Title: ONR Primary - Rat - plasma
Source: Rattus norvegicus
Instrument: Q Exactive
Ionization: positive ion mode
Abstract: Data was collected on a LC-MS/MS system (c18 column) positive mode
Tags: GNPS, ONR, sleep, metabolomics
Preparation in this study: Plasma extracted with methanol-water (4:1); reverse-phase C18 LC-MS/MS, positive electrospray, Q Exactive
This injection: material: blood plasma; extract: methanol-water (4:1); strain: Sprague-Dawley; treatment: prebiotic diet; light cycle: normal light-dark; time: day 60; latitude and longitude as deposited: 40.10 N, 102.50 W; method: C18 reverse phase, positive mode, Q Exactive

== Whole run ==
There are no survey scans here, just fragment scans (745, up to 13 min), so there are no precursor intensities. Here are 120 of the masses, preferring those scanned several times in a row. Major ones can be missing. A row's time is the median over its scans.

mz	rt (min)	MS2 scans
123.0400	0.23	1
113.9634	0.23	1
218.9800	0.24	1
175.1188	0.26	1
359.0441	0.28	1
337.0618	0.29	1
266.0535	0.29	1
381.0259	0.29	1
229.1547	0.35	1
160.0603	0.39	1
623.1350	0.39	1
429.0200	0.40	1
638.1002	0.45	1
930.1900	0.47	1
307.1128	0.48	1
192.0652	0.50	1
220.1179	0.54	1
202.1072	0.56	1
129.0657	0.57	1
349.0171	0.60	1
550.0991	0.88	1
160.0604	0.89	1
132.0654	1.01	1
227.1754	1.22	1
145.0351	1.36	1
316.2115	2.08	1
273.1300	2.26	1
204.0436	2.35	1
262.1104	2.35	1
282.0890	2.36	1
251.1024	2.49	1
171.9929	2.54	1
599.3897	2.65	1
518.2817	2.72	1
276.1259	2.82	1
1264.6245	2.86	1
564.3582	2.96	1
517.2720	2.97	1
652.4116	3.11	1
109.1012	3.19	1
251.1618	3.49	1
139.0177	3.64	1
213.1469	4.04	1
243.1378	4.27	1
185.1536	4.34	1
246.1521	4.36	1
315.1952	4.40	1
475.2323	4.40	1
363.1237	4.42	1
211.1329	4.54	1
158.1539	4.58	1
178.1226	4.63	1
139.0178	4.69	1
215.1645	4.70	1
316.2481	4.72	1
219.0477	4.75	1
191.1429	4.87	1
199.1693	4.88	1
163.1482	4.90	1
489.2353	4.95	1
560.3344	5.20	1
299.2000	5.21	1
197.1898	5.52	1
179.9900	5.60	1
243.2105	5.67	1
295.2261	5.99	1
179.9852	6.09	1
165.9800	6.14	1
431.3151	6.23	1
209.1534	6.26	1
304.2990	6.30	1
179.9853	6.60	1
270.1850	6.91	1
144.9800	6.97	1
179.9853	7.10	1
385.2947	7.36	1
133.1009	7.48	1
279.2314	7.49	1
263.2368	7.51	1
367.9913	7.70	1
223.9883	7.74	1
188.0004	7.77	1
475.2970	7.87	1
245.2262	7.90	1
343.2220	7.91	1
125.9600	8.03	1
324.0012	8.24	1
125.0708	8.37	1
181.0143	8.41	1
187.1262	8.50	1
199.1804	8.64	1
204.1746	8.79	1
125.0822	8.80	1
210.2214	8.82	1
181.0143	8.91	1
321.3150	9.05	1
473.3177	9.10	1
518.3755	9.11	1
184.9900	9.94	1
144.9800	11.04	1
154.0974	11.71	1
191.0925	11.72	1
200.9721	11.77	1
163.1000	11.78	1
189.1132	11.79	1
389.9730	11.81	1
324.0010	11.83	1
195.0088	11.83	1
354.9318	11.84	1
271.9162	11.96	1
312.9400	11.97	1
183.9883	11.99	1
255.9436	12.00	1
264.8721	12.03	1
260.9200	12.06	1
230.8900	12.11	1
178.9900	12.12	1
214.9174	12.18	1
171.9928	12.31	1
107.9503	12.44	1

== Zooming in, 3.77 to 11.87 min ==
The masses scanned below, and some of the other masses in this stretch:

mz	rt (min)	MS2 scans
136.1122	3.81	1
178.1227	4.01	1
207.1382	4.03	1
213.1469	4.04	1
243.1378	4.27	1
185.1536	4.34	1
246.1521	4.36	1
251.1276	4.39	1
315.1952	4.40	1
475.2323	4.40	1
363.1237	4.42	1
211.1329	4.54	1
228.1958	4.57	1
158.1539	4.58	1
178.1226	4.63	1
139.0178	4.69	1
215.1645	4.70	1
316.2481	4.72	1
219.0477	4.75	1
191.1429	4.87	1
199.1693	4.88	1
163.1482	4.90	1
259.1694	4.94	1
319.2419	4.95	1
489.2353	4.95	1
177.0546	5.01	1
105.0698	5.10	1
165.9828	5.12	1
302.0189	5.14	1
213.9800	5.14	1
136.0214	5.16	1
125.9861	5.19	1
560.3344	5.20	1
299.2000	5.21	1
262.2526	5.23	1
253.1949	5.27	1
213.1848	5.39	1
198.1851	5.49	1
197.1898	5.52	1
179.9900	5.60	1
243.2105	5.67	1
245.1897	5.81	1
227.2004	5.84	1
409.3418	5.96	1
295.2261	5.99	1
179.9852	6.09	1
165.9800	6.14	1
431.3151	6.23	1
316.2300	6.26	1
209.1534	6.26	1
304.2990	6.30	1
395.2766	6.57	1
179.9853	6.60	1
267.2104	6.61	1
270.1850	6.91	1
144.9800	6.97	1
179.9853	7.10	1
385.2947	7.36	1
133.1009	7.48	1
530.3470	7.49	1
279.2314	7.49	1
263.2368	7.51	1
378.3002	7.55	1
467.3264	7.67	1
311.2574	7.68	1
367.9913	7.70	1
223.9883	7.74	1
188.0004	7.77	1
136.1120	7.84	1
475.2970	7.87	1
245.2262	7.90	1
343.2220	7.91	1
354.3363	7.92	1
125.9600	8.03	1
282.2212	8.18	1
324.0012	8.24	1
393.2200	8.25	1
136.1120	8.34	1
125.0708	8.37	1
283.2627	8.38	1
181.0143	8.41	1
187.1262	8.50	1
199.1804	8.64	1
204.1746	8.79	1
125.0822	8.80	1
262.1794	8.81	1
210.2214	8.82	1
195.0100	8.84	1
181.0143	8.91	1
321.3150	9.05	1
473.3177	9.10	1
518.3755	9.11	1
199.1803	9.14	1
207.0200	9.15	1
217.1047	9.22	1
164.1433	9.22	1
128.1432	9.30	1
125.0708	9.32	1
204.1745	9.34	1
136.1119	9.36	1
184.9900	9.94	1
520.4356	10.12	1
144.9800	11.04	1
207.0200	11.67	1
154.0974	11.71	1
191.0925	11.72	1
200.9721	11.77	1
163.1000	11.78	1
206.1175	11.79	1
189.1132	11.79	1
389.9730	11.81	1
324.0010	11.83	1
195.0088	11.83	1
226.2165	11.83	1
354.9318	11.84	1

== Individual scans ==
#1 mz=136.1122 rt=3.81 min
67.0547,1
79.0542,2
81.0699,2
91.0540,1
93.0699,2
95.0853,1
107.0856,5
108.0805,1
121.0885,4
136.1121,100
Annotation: Ion formula C9H14N+; adduct and structure open.
Fragment ions: m/z 67.0547 C5H7+ (C4H7N lost); m/z 79.0542 C6H7+ (C3H7N lost); m/z 81.0699 C6H9+ (C3H5N lost); m/z 91.0540 C7H7+ (C2H7N lost); m/z 93.0699 C7H9+ (C2H5N lost); m/z 95.0853 C7H11+ (C2H3N lost); m/z 107.0856 C8H11+ (CH3N lost); m/z 108.0805 C7H10N+ (C2H4 lost); m/z 121.0885 C8H11N+•; m/z 136.1121 precursor

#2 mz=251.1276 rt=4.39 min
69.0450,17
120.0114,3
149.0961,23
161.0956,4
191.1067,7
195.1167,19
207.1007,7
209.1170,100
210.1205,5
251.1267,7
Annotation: Ion formula C14H19O4+; adduct and structure open.
Fragment ions: m/z 149.0961 C10H13O+; m/z 161.0956 C11H13O+ (C3H6O3 lost); m/z 191.1067 C12H15O2+ (C2H4O2 lost); m/z 207.1007 C12H15O3+ (C2H4O lost); m/z 209.1170 C12H17O3+ (C2H2O lost); m/z 251.1267 precursor
Structure candidates, most likely first: CC(=O)OC(C)=C1COC2(C)C=C(C)C(=O)CC12 as [M+H]+, p=0.11; CCCCCc1oc(CCC(=O)O)c(C(=O)O)c1C as [M+H-H2O]+, p=0.08; CC(=O)Oc1c(C)c(C)c2c(c1C)CCC(O)O2 as [M+H]+, p=0.05; something else, p=0.76

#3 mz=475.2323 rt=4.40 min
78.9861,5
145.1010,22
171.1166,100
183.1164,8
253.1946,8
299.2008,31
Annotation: C26H35O8+; most likely C26H34O8 as [M+H]+. No structure assigned.
Fragment ions: m/z 145.1010 C11H13+; m/z 171.1166 C13H15+; m/z 183.1164 C14H15+; m/z 253.1946 C19H25+; m/z 299.2008 C20H27O2+

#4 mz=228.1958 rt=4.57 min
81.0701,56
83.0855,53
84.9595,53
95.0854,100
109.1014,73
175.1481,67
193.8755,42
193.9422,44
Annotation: Ion formula C13H26NO2+; adduct and structure open.
Fragment ions: m/z 81.0701 C6H9+; m/z 83.0855 C6H11+; m/z 95.0854 C7H11+; m/z 109.1014 C8H13+; m/z 175.1481 C13H19+ (2 H2O + NH3 lost)

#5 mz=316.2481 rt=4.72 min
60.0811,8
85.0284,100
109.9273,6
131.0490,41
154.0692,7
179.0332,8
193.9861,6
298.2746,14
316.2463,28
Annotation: Ion formula C17H34NO4+; adduct and structure open.
Fragment ions: m/z 60.0811 C3H10N+; m/z 85.0284 C4H5O2+; m/z 131.0490 C9H7O+; m/z 316.2463 precursor

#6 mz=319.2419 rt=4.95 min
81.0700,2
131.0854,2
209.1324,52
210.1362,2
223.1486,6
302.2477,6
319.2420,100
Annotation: Ion formula probably C24H31+.
Fragment ions: m/z 209.1324 C16H17+; m/z 223.1486 C17H19+ (C7H12 lost); m/z 319.2420 precursor

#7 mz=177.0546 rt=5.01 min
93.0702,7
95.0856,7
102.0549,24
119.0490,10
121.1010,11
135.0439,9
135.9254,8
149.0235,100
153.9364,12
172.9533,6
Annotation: Ion formula C10H9O3+; adduct and structure open.
Fragment ions: m/z 93.0702 C7H9+ (C3O3 lost); m/z 119.0490 C8H7O+ (C2H2O2 lost); m/z 135.0439 C8H7O2+ (C2H2O lost); m/z 149.0235 C8H5O3+ (C2H4 lost)
Structure candidates for C10H10O4 [M+H-H2O]+, most likely first: Monoethyl phthalate, CCOC(=O)c1ccccc1C(=O)O, p=0.26; something else, p=0.74

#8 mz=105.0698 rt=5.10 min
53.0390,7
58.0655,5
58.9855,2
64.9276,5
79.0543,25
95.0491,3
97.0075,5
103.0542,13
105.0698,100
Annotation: Ion formula C8H9+; adduct and structure open.
Fragment ions: m/z 53.0390 C4H5+ (C4H4 lost); m/z 79.0543 C6H7+ (C2H2 lost); m/z 105.0698 precursor

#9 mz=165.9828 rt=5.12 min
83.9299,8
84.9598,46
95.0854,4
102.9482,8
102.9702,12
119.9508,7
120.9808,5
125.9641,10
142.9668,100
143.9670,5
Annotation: Reads as inorganic or metal-containing ion.

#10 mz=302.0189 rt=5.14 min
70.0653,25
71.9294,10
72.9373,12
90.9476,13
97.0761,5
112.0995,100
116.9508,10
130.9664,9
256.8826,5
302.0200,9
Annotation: Small ions: 97.0761 C5H9N2+, 70.0653 C4H8N+. Often a marker: 70.0653 (proline immonium); isomers are possible.

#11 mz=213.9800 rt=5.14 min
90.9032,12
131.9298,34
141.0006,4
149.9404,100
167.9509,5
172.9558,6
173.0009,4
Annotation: Reads as inorganic or metal-containing ion.

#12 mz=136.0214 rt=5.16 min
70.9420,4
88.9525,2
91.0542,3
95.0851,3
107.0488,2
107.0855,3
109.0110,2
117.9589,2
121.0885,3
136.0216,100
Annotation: Ion formula probably C7H6NS+. The call may need more than this one scan.

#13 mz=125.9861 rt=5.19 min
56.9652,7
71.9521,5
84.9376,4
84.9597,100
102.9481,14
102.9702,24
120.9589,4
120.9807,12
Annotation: Reads as inorganic or metal-containing ion.

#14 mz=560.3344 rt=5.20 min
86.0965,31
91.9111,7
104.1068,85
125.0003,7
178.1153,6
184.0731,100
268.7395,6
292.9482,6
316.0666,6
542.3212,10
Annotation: C28H51NO8P+; most likely C28H50NO8P as [M+H]+. No structure assigned.
Fragment ions: m/z 86.0965 C5H12N+; m/z 104.1068 C5H14NO+; m/z 125.0003 C2H6O4P+; m/z 184.0731 C5H15NO4P+

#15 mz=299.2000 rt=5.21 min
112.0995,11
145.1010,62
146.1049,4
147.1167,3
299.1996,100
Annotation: Ion formula probably C20H27O2+.
Fragment ions: m/z 145.1010 C11H13+; m/z 147.1167 C11H15+; m/z 299.1996 precursor
Structure candidates, most likely first: CC(C)(O)c1ccc2c(c1)CCC1C(C)(C(=O)O)CCCC21C as [M+H-H2O]+, p=0.26; C=CCc1ccc2c(c1)CCC1C(C)(C(=O)O)CCCC21C as [M+H]+, p=0.04; C=C(C)c1ccc2c(c1)CCC1C(C)(C(=O)O)CCCC21C as [M+H]+, p=0.04; something else, p=0.66

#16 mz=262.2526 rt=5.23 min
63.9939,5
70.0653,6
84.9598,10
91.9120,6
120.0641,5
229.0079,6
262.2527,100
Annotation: Ion formula probably C18H32N+. Possibly formed in the source.

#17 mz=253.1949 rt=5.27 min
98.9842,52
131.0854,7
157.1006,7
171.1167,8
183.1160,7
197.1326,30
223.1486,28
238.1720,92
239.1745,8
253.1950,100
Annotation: Ion formula C19H25+; adduct and structure open.
Fragment ions: m/z 131.0854 C10H11+; m/z 157.1006 C12H13+ (C7H12 lost); m/z 171.1167 C13H15+ (C6H10 lost); m/z 183.1160 C14H15+ (C5H10 lost); m/z 197.1326 C15H17+ (C4H8 lost); m/z 223.1486 C17H19+ (C2H6 lost); m/z 238.1720 C18H22+•; m/z 253.1950 precursor

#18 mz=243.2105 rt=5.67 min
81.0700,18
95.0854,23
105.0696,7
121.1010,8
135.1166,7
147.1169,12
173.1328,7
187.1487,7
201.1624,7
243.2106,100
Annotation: Ion formula C18H27+; adduct and structure open.
Fragment ions: m/z 81.0700 C6H9+; m/z 95.0854 C7H11+; m/z 105.0696 C8H9+; m/z 121.1010 C9H13+; m/z 135.1166 C10H15+; m/z 147.1169 C11H15+ (C7H12 lost); m/z 173.1328 C13H17+ (C5H10 lost); m/z 187.1487 C14H19+ (C4H8 lost); m/z 243.2106 precursor

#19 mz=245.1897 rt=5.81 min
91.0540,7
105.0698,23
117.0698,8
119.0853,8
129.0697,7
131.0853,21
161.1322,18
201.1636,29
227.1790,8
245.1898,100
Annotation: Ion formula C17H25O+; adduct and structure open.
Fragment ions: m/z 91.0540 C7H7+; m/z 105.0698 C8H9+; m/z 117.0698 C9H9+; m/z 119.0853 C9H11+; m/z 129.0697 C10H9+; m/z 131.0853 C10H11+; m/z 161.1322 C12H17+ (C5H8O lost); m/z 201.1636 C15H21+ (C2H4O lost); m/z 227.1790 C17H23+ (H2O lost); m/z 245.1898 precursor
Structure candidates for C17H26O2 [M+H-H2O]+, most likely first: 5-(4-hexylphenyl)pentanoic acid, CCCCCCc1ccc(CCCCC(=O)O)cc1, p=0.06; 6-(4-pentylphenyl)hexanoic acid, CCCCCc1ccc(CCCCCC(=O)O)cc1, p=0.05; something else, p=0.89

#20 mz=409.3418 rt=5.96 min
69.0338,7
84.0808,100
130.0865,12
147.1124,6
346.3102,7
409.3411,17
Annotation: C24H45N2O3+; most likely C24H44N2O3 as [M+H]+. No structure assigned.
Fragment ions: m/z 69.0338 C4H5O+; m/z 84.0808 C5H10N+; m/z 130.0865 C6H12NO2+; m/z 147.1124 C6H15N2O2+; m/z 346.3102 C23H40NO+ (CH5NO2 lost); m/z 409.3411 precursor

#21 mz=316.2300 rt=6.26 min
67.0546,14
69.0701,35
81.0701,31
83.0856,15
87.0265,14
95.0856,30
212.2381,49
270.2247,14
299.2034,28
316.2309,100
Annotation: C17H34NO2S+; most likely C17H33NO2S as [M+H]+. No structure assigned.
Fragment ions: m/z 67.0546 C5H7+; m/z 69.0701 C5H9+; m/z 81.0701 C6H9+; m/z 83.0856 C6H11+; m/z 87.0265 C4H7S+; m/z 95.0856 C7H11+; m/z 212.2381 C14H30N+; m/z 270.2247 C16H32NS+ (CH2O2 lost); m/z 299.2034 C17H31O2S+ (NH3 lost); m/z 316.2309 precursor
Structure candidates for C17H33NO2S [M+H]+, most likely first: 2-tridecyl-1,3-thiazolidine-4-carboxylic acid, CCCCCCCCCCCCCC1NC(C(=O)O)CS1, p=0.42; something else, p=0.58

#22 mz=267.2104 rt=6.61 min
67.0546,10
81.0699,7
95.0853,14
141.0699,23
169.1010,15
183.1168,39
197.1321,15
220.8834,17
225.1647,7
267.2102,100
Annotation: Ion formula C20H27+; adduct and structure open.
Fragment ions: m/z 67.0546 C5H7+; m/z 81.0699 C6H9+; m/z 95.0853 C7H11+; m/z 141.0699 C11H9+; m/z 169.1010 C13H13+ (C7H14 lost); m/z 183.1168 C14H15+ (C6H12 lost); m/z 197.1321 C15H17+ (C5H10 lost); m/z 225.1647 C17H21+ (C3H6 lost); m/z 267.2102 precursor

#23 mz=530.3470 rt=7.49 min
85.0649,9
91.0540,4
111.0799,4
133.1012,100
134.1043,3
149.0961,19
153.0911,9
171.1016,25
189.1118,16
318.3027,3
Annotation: Ion formula C31H48NO6+; adduct and structure open.
Fragment ions: m/z 85.0649 C5H9O+; m/z 91.0540 C7H7+; m/z 133.1012 C10H13+; m/z 149.0961 C10H13O+; m/z 153.0911 C9H13O2+; m/z 171.1016 C9H15O3+; m/z 189.1118 C9H17O4+

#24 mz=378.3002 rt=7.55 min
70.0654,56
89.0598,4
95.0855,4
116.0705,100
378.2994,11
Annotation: Ion formula C23H40NO3+; adduct and structure open. Likely class: Carboxylic acids and derivatives.
Fragment ions: m/z 70.0654 C4H8N+; m/z 95.0855 C7H11+; m/z 116.0705 C5H10NO2+; m/z 378.2994 precursor

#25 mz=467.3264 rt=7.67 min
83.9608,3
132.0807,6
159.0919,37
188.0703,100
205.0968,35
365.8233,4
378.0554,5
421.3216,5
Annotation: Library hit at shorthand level: FA 18:2 amide of tryptophan | C29H42N2O3 | [M+H]+.
Fragment ions: m/z 132.0807 C9H10N+; m/z 159.0919 C10H11N2+; m/z 188.0703 C11H10NO2+; m/z 205.0968 C11H13N2O2+; m/z 421.3216 C28H41N2O+ (CH2O2 lost)

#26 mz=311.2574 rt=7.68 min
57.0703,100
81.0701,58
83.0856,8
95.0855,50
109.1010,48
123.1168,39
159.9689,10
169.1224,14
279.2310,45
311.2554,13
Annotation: Ion formula C19H35O3+; adduct and structure open.
Fragment ions: m/z 57.0703 C4H9+; m/z 81.0701 C6H9+; m/z 83.0856 C6H11+; m/z 95.0855 C7H11+; m/z 109.1010 C8H13+; m/z 123.1168 C9H15+; m/z 169.1224 C10H17O2+; m/z 279.2310 C18H31O2+ (CH4O lost); m/z 311.2554 precursor

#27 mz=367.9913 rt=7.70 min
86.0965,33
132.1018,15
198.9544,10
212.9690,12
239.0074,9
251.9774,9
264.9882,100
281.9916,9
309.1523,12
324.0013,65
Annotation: Probably not a sample metabolite as such: iron adduct ion, FeC9H14NO11+. A better scan would help confirm this.

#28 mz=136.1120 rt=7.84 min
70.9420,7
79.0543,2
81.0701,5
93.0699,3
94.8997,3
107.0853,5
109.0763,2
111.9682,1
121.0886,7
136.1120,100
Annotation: Ion formula C9H14N+; adduct and structure open.
Fragment ions: m/z 79.0543 C6H7+ (C3H7N lost); m/z 81.0701 C6H9+ (C3H5N lost); m/z 93.0699 C7H9+ (C2H5N lost); m/z 107.0853 C8H11+ (CH3N lost); m/z 121.0886 C8H11N+•; m/z 136.1120 precursor

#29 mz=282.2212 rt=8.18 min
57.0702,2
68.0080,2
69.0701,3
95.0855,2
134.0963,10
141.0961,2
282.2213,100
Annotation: Ion formula C20H28N+; adduct and structure open.
Fragment ions: m/z 57.0702 C4H9+; m/z 69.0701 C5H9+; m/z 95.0855 C7H11+; m/z 134.0963 C9H12N+; m/z 282.2213 precursor
Structure candidates for C20H27N [M+H]+, most likely first: DBDPA, CC(C)(C)c1ccc(Nc2ccc(C(C)(C)C)cc2)cc1, p=0.09; N-phenyl-4-(2,4,4-trimethylpentan-2-yl)aniline, CC(C)(C)CC(C)(C)c1ccc(Nc2ccccc2)cc1, p=0.05; something else, p=0.86

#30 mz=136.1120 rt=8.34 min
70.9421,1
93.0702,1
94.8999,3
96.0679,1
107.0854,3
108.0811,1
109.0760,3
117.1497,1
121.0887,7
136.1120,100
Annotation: Ion formula C9H14N+; adduct and structure open.
Fragment ions: m/z 93.0702 C7H9+ (C2H5N lost); m/z 107.0854 C8H11+ (CH3N lost); m/z 108.0811 C7H10N+ (C2H4 lost); m/z 121.0887 C8H11N+•; m/z 136.1120 precursor

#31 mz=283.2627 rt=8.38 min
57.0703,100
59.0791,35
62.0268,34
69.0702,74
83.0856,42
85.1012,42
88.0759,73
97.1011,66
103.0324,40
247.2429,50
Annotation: C18H35O2+; most likely C18H34O2 as [M+H]+. No structure assigned.
Fragment ions: m/z 57.0703 C4H9+; m/z 69.0702 C5H9+; m/z 83.0856 C6H11+; m/z 85.1012 C6H13+; m/z 97.1011 C7H13+; m/z 247.2429 C18H31+ (2 H2O lost)

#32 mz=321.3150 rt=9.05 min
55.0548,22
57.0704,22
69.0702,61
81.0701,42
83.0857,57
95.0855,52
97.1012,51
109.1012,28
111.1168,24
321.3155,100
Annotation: Ion formula C22H41O+; adduct and structure open.
Fragment ions: m/z 55.0548 C4H7+; m/z 57.0704 C4H9+; m/z 69.0702 C5H9+; m/z 81.0701 C6H9+; m/z 83.0857 C6H11+; m/z 95.0855 C7H11+; m/z 97.1012 C7H13+; m/z 109.1012 C8H13+; m/z 111.1168 C8H15+; m/z 321.3155 precursor

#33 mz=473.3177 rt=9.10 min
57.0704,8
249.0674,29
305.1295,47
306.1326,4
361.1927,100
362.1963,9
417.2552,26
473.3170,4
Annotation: C29H46O3P+; most likely C29H45O3P as [M+H]+. No structure assigned. Likely class: Benzene and substituted derivatives.
Fragment ions: m/z 57.0704 C4H9+; m/z 249.0674 C13H14O3P+; m/z 305.1295 C17H22O3P+; m/z 361.1927 C21H30O3P+; m/z 417.2552 C25H38O3P+ (C4H8 lost); m/z 473.3170 precursor
Structure candidates for C29H45O3P [M+H]+, most likely first: CC(C)(C)c1ccc(OP(C)(=O)Oc2ccc(C(C)(C)C)cc2C(C)(C)C)c(C(C)(C)C)c1, p=0.25; bis(2,4-ditert-butylphenyl) methyl phosphite, COP(Oc1ccc(C(C)(C)C)cc1C(C)(C)C)Oc1ccc(C(C)(C)C)cc1C(C)(C)C, p=0.14; Cc1cc(C(C)(C)C)c(OP(O)Oc2ccc(C(C)(C)C)cc2C(C)(C)C)c(C(C)(C)C)c1, p=0.11; something else, p=0.50

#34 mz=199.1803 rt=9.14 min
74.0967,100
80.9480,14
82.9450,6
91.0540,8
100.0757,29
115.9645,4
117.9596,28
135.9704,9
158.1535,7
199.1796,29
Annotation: C11H23N2O+; most likely C11H22N2O as [M+H]+. No structure assigned.
Fragment ions: m/z 74.0967 C4H12N+; m/z 91.0540 C7H7+; m/z 100.0757 C5H10NO+ (C6H13N lost); m/z 158.1535 C9H20NO+ (C2H3N lost); m/z 199.1796 precursor
Structure candidates for C11H22N2O [M+H]+, most likely first: 3-cyclohexyl-1,1-diethylurea, CCN(CC)C(=O)NC1CCCCC1, p=0.23; something else, p=0.77

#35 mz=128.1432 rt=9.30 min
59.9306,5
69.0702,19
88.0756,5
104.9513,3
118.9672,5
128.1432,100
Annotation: Ion formula C8H18N+; adduct and structure open.
Fragment ions: m/z 69.0702 C5H9+ (C3H9N lost); m/z 128.1432 precursor

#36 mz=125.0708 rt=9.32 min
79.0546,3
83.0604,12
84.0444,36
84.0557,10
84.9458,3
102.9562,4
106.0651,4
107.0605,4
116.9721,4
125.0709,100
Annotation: Ion formula C6H9N2O+; adduct and structure open.
Fragment ions: m/z 83.0604 C4H7N2+ (C2H2O lost); m/z 84.0444 C4H6NO+ (C2H3N lost); m/z 107.0605 C6H7N2+ (H2O lost); m/z 125.0709 precursor

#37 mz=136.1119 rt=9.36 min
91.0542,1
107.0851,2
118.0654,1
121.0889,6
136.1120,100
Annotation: Ion formula C9H14N+; adduct and structure open.
Fragment ions: m/z 91.0542 C7H7+ (C2H7N lost); m/z 107.0851 C8H11+ (CH3N lost); m/z 121.0889 C8H11N+•; m/z 136.1120 precursor

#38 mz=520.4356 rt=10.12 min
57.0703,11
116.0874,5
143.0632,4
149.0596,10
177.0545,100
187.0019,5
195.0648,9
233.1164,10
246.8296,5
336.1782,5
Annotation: C32H58NO4+; most likely C32H54O4 as [M+NH4]+. No structure assigned.
Fragment ions: m/z 57.0703 C4H9+; m/z 149.0596 C9H9O2+; m/z 177.0545 C10H9O3+; m/z 195.0648 C10H11O4+; m/z 233.1164 C14H17O3+

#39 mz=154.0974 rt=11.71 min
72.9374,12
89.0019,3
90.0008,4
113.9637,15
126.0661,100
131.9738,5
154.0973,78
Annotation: Ion formula C7H12N3O+; adduct and structure open. Another ion of the same compound would help confirm this.
Fragment ions: m/z 126.0661 C5H8N3O+ (C2H4 lost); m/z 154.0973 precursor

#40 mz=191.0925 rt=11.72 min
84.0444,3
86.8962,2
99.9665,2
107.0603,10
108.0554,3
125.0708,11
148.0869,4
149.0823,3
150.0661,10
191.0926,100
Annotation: Ion formula C9H11N4O+; adduct and structure open.
Fragment ions: m/z 84.0444 C4H6NO+; m/z 107.0603 C6H7N2+ (C3H4N2O lost); m/z 108.0554 C5H6N3+ (C4H5NO lost); m/z 125.0708 C6H9N2O+ (C3H2N2 lost); m/z 148.0869 C8H10N3+ (HNCO lost); m/z 149.0823 C7H9N4+ (C2H2O lost); m/z 150.0661 C7H8N3O+ (C2H3N lost); m/z 191.0926 precursor

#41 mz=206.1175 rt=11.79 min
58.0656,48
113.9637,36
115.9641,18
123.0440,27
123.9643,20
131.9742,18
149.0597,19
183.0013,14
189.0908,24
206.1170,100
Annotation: Ion formula C12H16NO2+; adduct and structure open.
Fragment ions: m/z 58.0656 C3H8N+; m/z 123.0440 C7H7O2+ (C5H9N lost); m/z 149.0597 C9H9O2+ (C3H7N lost); m/z 189.0908 C12H13O2+ (NH3 lost); m/z 206.1170 precursor

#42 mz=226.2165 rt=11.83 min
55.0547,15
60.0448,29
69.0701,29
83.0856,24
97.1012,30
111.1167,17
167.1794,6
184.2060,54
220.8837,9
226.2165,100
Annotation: Ion formula C14H28NO+; adduct and structure open.
Fragment ions: m/z 55.0547 C4H7+; m/z 60.0448 C2H6NO+; m/z 69.0701 C5H9+; m/z 83.0856 C6H11+; m/z 97.1012 C7H13+; m/z 111.1167 C8H15+; m/z 167.1794 C12H23+ (C2H5NO lost); m/z 184.2060 C12H26N+ (C2H2O lost); m/z 226.2165 precursor

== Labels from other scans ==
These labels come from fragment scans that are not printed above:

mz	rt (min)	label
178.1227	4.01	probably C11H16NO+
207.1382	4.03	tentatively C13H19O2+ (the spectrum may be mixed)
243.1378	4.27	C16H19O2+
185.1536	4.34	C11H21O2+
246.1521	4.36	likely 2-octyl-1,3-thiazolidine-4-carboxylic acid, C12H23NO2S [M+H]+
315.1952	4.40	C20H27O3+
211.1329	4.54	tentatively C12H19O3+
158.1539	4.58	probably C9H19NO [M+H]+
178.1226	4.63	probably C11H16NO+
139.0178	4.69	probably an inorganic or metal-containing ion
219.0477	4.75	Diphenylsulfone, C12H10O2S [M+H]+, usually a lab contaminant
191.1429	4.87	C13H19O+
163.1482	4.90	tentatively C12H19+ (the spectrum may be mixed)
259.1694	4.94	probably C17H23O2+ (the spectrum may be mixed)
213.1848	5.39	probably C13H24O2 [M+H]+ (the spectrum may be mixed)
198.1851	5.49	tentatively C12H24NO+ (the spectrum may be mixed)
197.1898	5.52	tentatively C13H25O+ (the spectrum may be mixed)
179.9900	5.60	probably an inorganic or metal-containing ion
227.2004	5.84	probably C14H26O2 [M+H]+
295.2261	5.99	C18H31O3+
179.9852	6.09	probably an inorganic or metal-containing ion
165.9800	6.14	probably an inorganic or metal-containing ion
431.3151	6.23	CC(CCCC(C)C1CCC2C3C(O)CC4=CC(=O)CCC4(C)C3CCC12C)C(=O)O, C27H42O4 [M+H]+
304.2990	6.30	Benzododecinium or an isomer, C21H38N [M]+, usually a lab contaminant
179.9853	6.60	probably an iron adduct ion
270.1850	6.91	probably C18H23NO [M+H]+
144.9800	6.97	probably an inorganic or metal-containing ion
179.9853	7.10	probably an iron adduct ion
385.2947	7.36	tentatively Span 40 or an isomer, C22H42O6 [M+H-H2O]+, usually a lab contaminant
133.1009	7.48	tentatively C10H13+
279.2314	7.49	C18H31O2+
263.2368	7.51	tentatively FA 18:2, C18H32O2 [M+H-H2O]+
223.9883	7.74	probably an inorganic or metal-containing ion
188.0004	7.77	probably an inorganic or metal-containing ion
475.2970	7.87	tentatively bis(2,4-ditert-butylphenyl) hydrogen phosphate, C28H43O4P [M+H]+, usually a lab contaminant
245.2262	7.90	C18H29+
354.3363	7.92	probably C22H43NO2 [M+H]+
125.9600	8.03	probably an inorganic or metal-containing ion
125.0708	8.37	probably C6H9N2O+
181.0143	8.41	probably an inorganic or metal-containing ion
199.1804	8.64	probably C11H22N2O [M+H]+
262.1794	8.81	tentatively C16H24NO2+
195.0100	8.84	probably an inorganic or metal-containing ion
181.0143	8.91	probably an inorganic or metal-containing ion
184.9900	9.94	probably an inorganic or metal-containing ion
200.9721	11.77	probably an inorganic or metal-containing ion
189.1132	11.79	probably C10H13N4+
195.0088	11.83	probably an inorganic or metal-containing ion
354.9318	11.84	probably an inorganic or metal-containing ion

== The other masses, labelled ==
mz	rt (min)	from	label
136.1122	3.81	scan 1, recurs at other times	C9H14N+ (perhaps background, or a peak's tail)
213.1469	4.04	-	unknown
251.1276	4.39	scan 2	C14H19O4+
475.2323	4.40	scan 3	probably C26H34O8 [M+H]+
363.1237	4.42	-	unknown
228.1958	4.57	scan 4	C13H26NO2+
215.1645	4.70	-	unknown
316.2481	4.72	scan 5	C17H34NO4+
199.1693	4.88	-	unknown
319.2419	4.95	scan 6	tentatively C24H31+
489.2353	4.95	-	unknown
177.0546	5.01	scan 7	C10H9O3+
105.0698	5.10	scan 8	C8H9+
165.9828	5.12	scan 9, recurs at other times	probably an inorganic or metal-containing ion (perhaps background, or a peak's tail)
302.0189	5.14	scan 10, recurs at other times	unknown (perhaps background, or a peak's tail)
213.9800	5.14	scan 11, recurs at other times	probably an inorganic or metal-containing ion (perhaps background, or a peak's tail)
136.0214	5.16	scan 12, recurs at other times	tentatively C7H6NS+ (perhaps background, or a peak's tail)
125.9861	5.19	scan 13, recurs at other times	probably an inorganic or metal-containing ion (perhaps background, or a peak's tail)
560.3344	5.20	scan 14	probably C28H50NO8P [M+H]+
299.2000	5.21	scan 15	tentatively C20H27O2+
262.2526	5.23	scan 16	tentatively C18H32N+
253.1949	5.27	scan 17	C19H25+
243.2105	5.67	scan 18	C18H27+
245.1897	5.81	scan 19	C17H25O+
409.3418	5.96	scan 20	probably C24H44N2O3 [M+H]+
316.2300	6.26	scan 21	probably C17H33NO2S [M+H]+
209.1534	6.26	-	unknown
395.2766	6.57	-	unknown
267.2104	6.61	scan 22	C20H27+
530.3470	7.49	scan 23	C31H48NO6+
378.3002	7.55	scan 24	C23H40NO3+
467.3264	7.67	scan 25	putatively FA 18:2 amide of tryptophan, C29H42N2O3 [M+H]+
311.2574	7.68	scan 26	C19H35O3+
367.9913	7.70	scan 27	probably an iron adduct ion
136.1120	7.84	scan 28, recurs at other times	C9H14N+ (perhaps background, or a peak's tail)
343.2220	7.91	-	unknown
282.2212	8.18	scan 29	C20H28N+
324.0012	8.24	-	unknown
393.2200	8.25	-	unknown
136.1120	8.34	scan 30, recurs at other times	C9H14N+ (perhaps background, or a peak's tail)
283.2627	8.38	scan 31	probably C18H34O2 [M+H]+
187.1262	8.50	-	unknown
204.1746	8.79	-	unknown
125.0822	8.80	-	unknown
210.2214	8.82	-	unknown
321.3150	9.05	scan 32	C22H41O+
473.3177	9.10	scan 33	probably C29H45O3P [M+H]+
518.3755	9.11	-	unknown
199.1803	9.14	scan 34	probably C11H22N2O [M+H]+
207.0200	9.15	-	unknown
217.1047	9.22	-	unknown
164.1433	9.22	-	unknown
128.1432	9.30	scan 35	C8H18N+
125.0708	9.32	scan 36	C6H9N2O+
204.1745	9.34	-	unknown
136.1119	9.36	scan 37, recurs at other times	C9H14N+ (perhaps background, or a peak's tail)
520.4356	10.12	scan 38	probably C32H54O4 [M+NH4]+
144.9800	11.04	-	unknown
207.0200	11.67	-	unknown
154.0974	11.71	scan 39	probably C7H12N3O+
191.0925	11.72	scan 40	C9H11N4O+
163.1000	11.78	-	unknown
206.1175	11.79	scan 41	C12H16NO2+
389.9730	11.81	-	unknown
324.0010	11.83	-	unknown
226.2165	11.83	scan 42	C14H28NO+